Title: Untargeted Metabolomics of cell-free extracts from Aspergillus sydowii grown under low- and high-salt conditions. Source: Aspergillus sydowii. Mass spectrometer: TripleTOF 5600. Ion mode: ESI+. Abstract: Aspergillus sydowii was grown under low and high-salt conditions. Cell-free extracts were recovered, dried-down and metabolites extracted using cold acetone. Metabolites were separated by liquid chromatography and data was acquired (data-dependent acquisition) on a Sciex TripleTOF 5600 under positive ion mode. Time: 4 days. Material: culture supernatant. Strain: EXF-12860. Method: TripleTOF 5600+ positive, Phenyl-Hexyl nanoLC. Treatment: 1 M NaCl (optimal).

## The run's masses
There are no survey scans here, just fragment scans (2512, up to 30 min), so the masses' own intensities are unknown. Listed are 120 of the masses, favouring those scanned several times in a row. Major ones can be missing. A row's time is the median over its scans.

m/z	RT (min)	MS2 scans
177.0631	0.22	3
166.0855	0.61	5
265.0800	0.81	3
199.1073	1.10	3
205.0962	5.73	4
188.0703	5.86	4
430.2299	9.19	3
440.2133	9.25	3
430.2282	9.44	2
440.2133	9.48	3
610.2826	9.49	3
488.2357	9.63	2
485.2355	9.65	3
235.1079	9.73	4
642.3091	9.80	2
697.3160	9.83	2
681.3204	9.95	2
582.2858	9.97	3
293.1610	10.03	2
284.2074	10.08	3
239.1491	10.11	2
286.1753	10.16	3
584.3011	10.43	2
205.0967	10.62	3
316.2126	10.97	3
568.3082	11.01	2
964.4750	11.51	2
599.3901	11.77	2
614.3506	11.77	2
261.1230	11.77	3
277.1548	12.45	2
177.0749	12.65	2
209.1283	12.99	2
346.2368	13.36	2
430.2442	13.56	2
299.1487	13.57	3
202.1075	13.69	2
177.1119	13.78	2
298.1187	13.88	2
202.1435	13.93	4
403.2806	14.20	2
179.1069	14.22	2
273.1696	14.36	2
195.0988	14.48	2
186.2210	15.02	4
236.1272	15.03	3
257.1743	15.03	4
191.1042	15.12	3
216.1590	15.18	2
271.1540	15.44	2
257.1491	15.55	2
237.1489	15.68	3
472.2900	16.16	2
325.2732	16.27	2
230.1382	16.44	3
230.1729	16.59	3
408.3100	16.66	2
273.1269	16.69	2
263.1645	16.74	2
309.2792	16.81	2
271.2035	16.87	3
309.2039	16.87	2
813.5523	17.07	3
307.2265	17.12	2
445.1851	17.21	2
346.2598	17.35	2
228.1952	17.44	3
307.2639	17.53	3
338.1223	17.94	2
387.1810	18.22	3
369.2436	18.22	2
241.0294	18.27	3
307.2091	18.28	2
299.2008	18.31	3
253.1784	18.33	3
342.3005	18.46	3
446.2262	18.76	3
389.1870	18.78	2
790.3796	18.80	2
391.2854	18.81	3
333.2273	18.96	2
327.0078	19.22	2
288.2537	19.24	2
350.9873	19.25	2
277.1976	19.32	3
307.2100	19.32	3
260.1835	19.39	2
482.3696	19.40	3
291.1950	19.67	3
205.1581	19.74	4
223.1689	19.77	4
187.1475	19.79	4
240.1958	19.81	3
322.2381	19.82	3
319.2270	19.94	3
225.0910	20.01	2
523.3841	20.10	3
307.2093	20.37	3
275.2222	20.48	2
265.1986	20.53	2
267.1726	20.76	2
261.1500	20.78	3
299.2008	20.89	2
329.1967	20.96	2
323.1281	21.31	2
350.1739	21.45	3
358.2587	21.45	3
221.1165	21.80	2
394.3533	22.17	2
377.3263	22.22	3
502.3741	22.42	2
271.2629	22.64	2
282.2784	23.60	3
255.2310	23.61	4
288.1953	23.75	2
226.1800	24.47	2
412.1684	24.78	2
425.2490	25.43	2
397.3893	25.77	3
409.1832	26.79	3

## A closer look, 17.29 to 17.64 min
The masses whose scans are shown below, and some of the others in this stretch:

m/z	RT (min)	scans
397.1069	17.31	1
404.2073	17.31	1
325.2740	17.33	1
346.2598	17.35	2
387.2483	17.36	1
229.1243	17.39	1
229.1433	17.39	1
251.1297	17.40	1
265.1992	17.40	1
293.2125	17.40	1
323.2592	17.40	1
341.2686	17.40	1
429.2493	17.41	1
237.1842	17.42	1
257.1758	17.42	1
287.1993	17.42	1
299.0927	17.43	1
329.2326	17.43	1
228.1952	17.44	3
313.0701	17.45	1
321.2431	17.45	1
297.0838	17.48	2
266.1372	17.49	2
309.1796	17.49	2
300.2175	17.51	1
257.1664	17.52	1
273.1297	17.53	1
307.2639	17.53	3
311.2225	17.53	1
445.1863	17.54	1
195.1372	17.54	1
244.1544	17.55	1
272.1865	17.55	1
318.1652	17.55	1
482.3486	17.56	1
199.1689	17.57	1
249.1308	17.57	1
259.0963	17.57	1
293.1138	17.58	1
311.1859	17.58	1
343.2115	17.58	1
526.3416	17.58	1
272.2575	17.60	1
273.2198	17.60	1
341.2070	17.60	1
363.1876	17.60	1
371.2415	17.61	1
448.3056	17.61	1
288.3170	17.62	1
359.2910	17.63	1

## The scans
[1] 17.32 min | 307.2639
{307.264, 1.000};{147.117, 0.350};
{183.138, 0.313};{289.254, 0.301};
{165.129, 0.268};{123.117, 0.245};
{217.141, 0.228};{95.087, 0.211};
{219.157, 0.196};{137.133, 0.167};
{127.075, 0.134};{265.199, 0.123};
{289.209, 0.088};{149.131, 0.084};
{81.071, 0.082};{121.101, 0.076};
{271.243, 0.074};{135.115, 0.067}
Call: The ion is C20H35O2+. Estimated probability 1.00.
Annotated peaks: 81.071: C6H9+; 95.087: C7H11+; 121.101: C9H13+; 123.117: C9H15+; 127.075: C7H11O2+; 135.115: C10H15+; 137.133: C10H17+; 147.117: C11H15+; 149.131: C11H17+; 165.129: C11H17O+; 183.138: C11H19O2+; 271.243: C20H31+ (loss of 2 H2O); 289.254: C20H33O+ (loss of H2O); 307.264: C20H35O2+ (precursor)

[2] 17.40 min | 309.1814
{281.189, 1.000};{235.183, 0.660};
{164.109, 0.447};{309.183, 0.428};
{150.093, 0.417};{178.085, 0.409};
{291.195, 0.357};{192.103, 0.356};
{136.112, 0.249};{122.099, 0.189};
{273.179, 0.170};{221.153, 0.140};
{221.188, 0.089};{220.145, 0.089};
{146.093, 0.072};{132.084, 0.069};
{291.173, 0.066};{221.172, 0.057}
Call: Best ion formula, uncertain: C19H26NaO2+. This ion alone may not settle the call. Some main peaks are unassigned, so the spectrum may be mixed.

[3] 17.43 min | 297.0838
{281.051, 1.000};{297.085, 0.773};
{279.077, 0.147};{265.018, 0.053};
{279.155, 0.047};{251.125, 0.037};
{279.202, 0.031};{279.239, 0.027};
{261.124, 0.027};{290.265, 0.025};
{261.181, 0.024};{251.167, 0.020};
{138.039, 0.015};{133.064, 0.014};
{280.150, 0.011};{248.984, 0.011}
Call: Likely siloxane background ion. A better scan would help confirm this. Estimated probability 0.93.

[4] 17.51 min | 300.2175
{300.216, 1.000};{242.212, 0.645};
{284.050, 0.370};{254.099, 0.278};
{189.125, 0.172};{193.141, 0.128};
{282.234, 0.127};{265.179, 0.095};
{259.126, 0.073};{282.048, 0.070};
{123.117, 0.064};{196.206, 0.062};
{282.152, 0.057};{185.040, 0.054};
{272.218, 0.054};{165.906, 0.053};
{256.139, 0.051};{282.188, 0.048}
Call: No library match. Formula: undetermined. Neutral losses: H2O + NH3 to 265.179. Small ions: 123.117 C9H15+.

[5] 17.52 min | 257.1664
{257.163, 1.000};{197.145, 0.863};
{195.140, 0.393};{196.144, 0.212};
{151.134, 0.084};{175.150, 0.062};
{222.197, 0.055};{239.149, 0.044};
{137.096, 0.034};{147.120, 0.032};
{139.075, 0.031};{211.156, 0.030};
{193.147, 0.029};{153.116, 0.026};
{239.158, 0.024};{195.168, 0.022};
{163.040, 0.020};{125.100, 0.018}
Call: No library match. Ranked ion formulas (unconfirmed): C14H26O2P+ 0.25. Neutral losses: C2H4O2 to 197.145.

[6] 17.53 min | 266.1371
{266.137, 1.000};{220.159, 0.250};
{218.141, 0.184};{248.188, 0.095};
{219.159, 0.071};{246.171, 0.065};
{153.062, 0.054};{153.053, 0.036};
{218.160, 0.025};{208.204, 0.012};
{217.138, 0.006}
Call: The ion is C12H21NNaO4+. This ion alone may not settle the call.

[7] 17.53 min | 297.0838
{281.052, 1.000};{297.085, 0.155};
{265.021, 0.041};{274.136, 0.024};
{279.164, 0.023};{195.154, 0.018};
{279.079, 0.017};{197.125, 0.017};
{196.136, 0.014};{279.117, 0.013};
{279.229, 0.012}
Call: Likely siloxane background ion. Estimated probability 0.95.

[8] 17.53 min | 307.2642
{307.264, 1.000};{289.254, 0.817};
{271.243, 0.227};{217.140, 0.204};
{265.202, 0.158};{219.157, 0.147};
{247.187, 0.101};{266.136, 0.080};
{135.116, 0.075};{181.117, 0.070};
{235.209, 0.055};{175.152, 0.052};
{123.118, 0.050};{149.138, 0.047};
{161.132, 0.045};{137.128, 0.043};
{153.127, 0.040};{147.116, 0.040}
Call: Ion C20H35O2+, likely [M+H]+ of C20H34O2; structure open. Estimated probability 0.71.
Annotated peaks: 123.118: C9H15+; 135.116: C10H15+; 147.116: C11H15+; 153.127: C10H17O+; 161.132: C12H17+; 271.243: C20H31+ (loss of 2 H2O); 289.254: C20H33O+ (loss of H2O); 307.264: C20H35O2+ (precursor)

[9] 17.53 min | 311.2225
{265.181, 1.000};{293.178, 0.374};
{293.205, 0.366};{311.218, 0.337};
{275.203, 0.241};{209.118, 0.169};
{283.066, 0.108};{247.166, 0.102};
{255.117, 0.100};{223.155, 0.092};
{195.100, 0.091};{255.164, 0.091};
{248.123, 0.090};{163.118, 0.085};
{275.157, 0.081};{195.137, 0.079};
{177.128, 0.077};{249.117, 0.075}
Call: Best ion formula, uncertain: C18H31O4+. Estimated probability 0.59.
Annotated peaks: 177.128: C12H17O+; 195.100: C11H15O3+; 195.137: C12H19O2+; 209.118: C12H17O3+; 265.181: C16H25O3+ (loss of C2H6O); 275.203: C18H27O2+ (loss of 2 H2O)

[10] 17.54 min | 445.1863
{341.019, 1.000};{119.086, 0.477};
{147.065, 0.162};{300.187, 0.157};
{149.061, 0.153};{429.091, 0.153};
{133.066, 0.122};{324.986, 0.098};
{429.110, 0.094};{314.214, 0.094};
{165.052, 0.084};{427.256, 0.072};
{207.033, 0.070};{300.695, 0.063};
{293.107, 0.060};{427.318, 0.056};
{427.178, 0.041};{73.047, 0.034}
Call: Likely siloxane background ion. Estimated probability 0.95.

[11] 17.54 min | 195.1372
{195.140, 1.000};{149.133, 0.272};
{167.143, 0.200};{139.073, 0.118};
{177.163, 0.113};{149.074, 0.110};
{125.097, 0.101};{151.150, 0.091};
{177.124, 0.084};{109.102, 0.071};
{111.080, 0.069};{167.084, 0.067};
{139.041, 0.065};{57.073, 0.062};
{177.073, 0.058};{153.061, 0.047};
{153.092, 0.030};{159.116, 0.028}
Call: The ion is C12H19O2+.

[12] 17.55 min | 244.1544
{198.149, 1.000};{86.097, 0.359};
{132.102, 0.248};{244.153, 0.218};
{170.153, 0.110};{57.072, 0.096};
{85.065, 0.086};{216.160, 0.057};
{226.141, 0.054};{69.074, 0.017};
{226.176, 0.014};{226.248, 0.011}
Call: The ion is C12H22NO4+. Estimated probability 1.00. Class: Carboxylic acids and derivatives.
Annotated peaks: 85.065: C5H9O+; 86.097: C5H12N+; 132.102: C6H14NO2+; 170.153: C10H20NO+ (loss of C2H2O3); 198.149: C11H20NO2+ (loss of CH2O2); 216.160: C11H22NO3+ (loss of CO); 244.153: C12H22NO4+ (precursor)

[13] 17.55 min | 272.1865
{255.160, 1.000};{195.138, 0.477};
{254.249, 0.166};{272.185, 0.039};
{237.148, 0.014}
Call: Ion C14H26NO4+, likely [M+NH4]+ of C14H22O4; structure open. Estimated probability 0.97.
Annotated peaks: 195.138: C12H19O2+ (loss of C2H7NO2); 255.160: C14H23O4+ (loss of NH3); 272.185: C14H26NO4+ (precursor)

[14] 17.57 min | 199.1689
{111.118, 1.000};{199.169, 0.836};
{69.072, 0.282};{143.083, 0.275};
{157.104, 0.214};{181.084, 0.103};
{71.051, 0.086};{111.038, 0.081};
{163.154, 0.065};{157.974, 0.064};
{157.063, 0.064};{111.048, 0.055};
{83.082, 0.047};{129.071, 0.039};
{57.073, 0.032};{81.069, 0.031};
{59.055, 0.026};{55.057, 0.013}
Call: Best ion formula, uncertain: C12H23O2+. This ion alone may not settle the call. Estimated probability 0.90.
Annotated peaks: 71.051: C4H7O+; 111.118: C8H15+ (loss of C4H8O2); 199.169: C12H23O2+ (precursor)

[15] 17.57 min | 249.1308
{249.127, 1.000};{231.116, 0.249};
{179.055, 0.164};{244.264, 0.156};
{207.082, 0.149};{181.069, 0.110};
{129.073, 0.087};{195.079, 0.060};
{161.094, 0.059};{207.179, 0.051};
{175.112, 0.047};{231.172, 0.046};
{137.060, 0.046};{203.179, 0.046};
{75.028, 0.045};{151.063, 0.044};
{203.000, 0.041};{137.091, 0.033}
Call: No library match. Formula: undetermined. Neutral losses: C5H8 to 181.069.

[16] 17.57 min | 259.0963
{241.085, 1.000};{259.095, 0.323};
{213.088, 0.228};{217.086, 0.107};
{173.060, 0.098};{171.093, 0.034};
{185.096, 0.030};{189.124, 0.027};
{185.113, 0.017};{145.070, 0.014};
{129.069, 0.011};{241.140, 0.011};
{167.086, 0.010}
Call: Ion C15H15O4+, likely [M+H]+ of C15H14O4; structure open. Estimated probability 0.90.
Annotated peaks: 173.060: C11H9O2+ (loss of C4H6O2); 217.086: C13H13O3+ (loss of C2H2O); 241.085: C15H13O3+ (loss of H2O); 259.095: C15H15O4+ (precursor)

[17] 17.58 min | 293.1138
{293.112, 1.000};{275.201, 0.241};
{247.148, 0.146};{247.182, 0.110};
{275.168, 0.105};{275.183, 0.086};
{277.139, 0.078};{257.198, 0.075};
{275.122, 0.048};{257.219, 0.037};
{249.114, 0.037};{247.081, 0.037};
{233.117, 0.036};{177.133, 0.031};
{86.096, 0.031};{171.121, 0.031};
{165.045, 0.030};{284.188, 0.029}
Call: Elutes with scan 13, and the two masses fit one molecule, C14H22O4, as [M+NH4]+ there and [M+K]+ here. Without that clue: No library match. Formula: undetermined. Small ions: 86.096 C5H12N+.

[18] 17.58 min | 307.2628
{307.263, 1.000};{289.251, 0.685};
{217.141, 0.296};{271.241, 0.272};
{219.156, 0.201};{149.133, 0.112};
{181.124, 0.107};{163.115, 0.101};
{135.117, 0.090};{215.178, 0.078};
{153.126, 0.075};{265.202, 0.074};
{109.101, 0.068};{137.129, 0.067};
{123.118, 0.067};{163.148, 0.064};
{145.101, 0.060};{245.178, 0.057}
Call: The ion is C20H35O2+. Estimated probability 0.99.
Annotated peaks: 109.101: C8H13+; 123.118: C9H15+; 135.117: C10H15+; 145.101: C11H13+; 149.133: C11H17+; 153.126: C10H17O+; 163.148: C12H19+; 181.124: C11H17O2+; 271.241: C20H31+ (loss of 2 H2O); 289.251: C20H33O+ (loss of H2O); 307.263: C20H35O2+ (precursor)

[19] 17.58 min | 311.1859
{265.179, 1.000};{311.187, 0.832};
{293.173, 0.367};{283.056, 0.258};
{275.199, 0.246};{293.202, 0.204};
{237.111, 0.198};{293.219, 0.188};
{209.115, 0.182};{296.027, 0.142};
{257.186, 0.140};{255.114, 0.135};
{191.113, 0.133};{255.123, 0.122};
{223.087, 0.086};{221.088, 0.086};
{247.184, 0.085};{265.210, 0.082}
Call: Best ion formula, uncertain: C17H27O5+. Estimated probability 0.59.
Annotated peaks: 237.111: C13H17O4+ (loss of C4H10O); 255.123: C13H19O5+ (loss of C4H8); 265.179: C16H25O3+ (loss of CH2O2); 293.173: C17H25O4+ (loss of H2O); 311.187: C17H27O5+ (precursor)

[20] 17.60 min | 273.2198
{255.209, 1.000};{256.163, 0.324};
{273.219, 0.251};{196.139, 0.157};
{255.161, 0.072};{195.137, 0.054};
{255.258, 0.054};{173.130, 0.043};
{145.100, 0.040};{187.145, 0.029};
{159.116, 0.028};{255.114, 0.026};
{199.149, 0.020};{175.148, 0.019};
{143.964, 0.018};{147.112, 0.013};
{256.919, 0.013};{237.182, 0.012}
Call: The ion is C19H29O+. Estimated probability 0.99.
Annotated peaks: 255.209: C19H27+ (loss of H2O); 273.219: C19H29O+ (precursor)

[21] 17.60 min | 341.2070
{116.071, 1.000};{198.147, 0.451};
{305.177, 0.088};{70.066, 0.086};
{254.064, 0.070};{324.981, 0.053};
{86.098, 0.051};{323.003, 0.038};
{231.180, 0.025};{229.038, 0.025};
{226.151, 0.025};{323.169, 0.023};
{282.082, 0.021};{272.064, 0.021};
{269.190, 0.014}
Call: Ion C17H29N2O5+, likely [M+H]+ of C17H28N2O5; structure open. Estimated probability 0.97. Class: Carboxylic acids and derivatives.
Annotated peaks: 70.066: C4H8N+; 86.098: C5H12N+; 116.071: C5H10NO2+; 198.147: C11H20NO2+

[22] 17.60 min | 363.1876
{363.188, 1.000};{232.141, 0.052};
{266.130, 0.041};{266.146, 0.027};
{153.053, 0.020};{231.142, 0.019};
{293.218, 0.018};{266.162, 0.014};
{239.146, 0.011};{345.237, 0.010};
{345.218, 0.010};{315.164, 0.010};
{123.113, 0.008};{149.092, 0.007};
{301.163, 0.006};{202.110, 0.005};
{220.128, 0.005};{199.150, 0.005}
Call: Elutes with scan 21, and the two masses fit one molecule, C17H28N2O5, as [M+H]+ there and [M+Na]+ here. The ion is then C17H28N2NaO5+.
Annotated peaks: 199.150: C15H19+; 363.188: C17H28N2NaO5+ (precursor)

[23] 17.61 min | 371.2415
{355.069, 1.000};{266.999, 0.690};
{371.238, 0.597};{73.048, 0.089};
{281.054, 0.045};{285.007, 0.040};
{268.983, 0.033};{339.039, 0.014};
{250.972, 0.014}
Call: Likely siloxane background ion. Estimated probability 0.95.

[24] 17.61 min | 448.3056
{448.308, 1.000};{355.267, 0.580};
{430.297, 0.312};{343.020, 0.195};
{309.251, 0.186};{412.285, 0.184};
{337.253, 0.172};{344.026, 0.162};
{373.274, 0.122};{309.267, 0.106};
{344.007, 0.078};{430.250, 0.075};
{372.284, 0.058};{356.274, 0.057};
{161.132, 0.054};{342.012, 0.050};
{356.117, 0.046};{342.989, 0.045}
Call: Ion C26H42NO5+, likely [M+H]+ of C26H41NO5; structure open. Estimated probability 0.80.
Annotated peaks: 161.132: C12H17+; 337.253: C24H33O+; 355.267: C24H35O2+ (loss of C2H7NO3); 373.274: C24H37O3+ (loss of C2H5NO2); 412.285: C26H38NO3+ (loss of 2 H2O); 430.297: C26H40NO4+ (loss of H2O); 448.308: C26H42NO5+ (precursor)
Ranked candidates for C26H41NO5 [M+H]+: 7-oxo-glycolithocholate, CC(CCC(=O)NCC(=O)O)C1CCC2C3C(=O)CC4CC(O)CCC4(C)C3CCC12C: 0.06; CC(CCC(=O)NCC(=O)O)C1CCC2C3CCC4CC(O)CCC4(C)C3CC(=O)C12C (in silico): 0.05; not listed: 0.89

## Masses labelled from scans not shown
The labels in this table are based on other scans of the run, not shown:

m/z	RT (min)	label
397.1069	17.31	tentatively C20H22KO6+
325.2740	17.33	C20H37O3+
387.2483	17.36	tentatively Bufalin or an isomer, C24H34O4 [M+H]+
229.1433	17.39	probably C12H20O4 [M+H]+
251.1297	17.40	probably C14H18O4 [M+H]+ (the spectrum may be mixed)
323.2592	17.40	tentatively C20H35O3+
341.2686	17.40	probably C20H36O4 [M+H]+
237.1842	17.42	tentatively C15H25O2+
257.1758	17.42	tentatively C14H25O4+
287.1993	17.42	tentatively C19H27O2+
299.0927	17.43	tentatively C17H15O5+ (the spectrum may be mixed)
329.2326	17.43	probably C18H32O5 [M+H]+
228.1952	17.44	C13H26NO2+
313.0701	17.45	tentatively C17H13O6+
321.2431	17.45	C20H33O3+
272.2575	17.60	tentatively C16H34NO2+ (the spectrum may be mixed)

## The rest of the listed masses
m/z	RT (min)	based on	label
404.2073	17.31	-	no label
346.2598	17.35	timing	probably [M+NH4]+ of the molecule that gives 329.2326 (C18H32O5)
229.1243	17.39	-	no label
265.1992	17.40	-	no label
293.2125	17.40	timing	probably [M+H-2H2O]+ of the molecule that gives 329.2326 (C18H32O5)
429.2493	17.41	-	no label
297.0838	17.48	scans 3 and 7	probably a siloxane background ion
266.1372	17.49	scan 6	probably C12H21NNaO4+
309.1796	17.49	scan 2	tentatively C19H26NaO2+ (the spectrum may be mixed)
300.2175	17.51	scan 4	no label
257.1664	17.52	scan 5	no label
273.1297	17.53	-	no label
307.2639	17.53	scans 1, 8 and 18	probably C20H34O2 [M+H]+
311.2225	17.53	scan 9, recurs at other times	tentatively C18H31O4+ (perhaps background, or a peak's tail)
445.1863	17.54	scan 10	probably a siloxane background ion
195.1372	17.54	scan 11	probably C12H19O2+
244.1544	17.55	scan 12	C12H22NO4+
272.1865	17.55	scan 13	probably C14H22O4 [M+NH4]+
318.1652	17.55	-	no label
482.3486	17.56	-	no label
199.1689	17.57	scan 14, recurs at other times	tentatively C12H23O2+ (perhaps background, or a peak's tail)
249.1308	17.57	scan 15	no label
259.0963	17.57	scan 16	probably C15H14O4 [M+H]+
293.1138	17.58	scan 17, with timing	probably [M+K]+ of the molecule that gives 272.1865 (C14H22O4)
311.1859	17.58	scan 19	tentatively C17H27O5+
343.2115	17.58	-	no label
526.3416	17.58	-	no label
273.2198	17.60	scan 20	C19H29O+
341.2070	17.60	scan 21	probably C17H28N2O5 [M+H]+
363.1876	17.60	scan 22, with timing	probably [M+Na]+ of the molecule that gives 341.2070 (C17H28N2O5)
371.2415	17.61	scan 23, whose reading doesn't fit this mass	no label
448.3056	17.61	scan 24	probably C26H41NO5 [M+H]+
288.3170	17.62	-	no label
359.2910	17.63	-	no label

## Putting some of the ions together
- At 17.43 min, 3 masses probably come from one molecule, C18H32O5: 329.2326 [M+H]+, 346.2598 [M+NH4]+ and 293.2125 [M+H-2H2O]+.
- At 17.55 min, 2 masses probably come from one molecule, C14H22O4: 272.1865 [M+NH4]+ and 293.1138 [M+K]+.
- At 17.60 min, 2 masses probably come from one molecule, C17H28N2O5: 341.2070 [M+H]+ and 363.1876 [M+Na]+.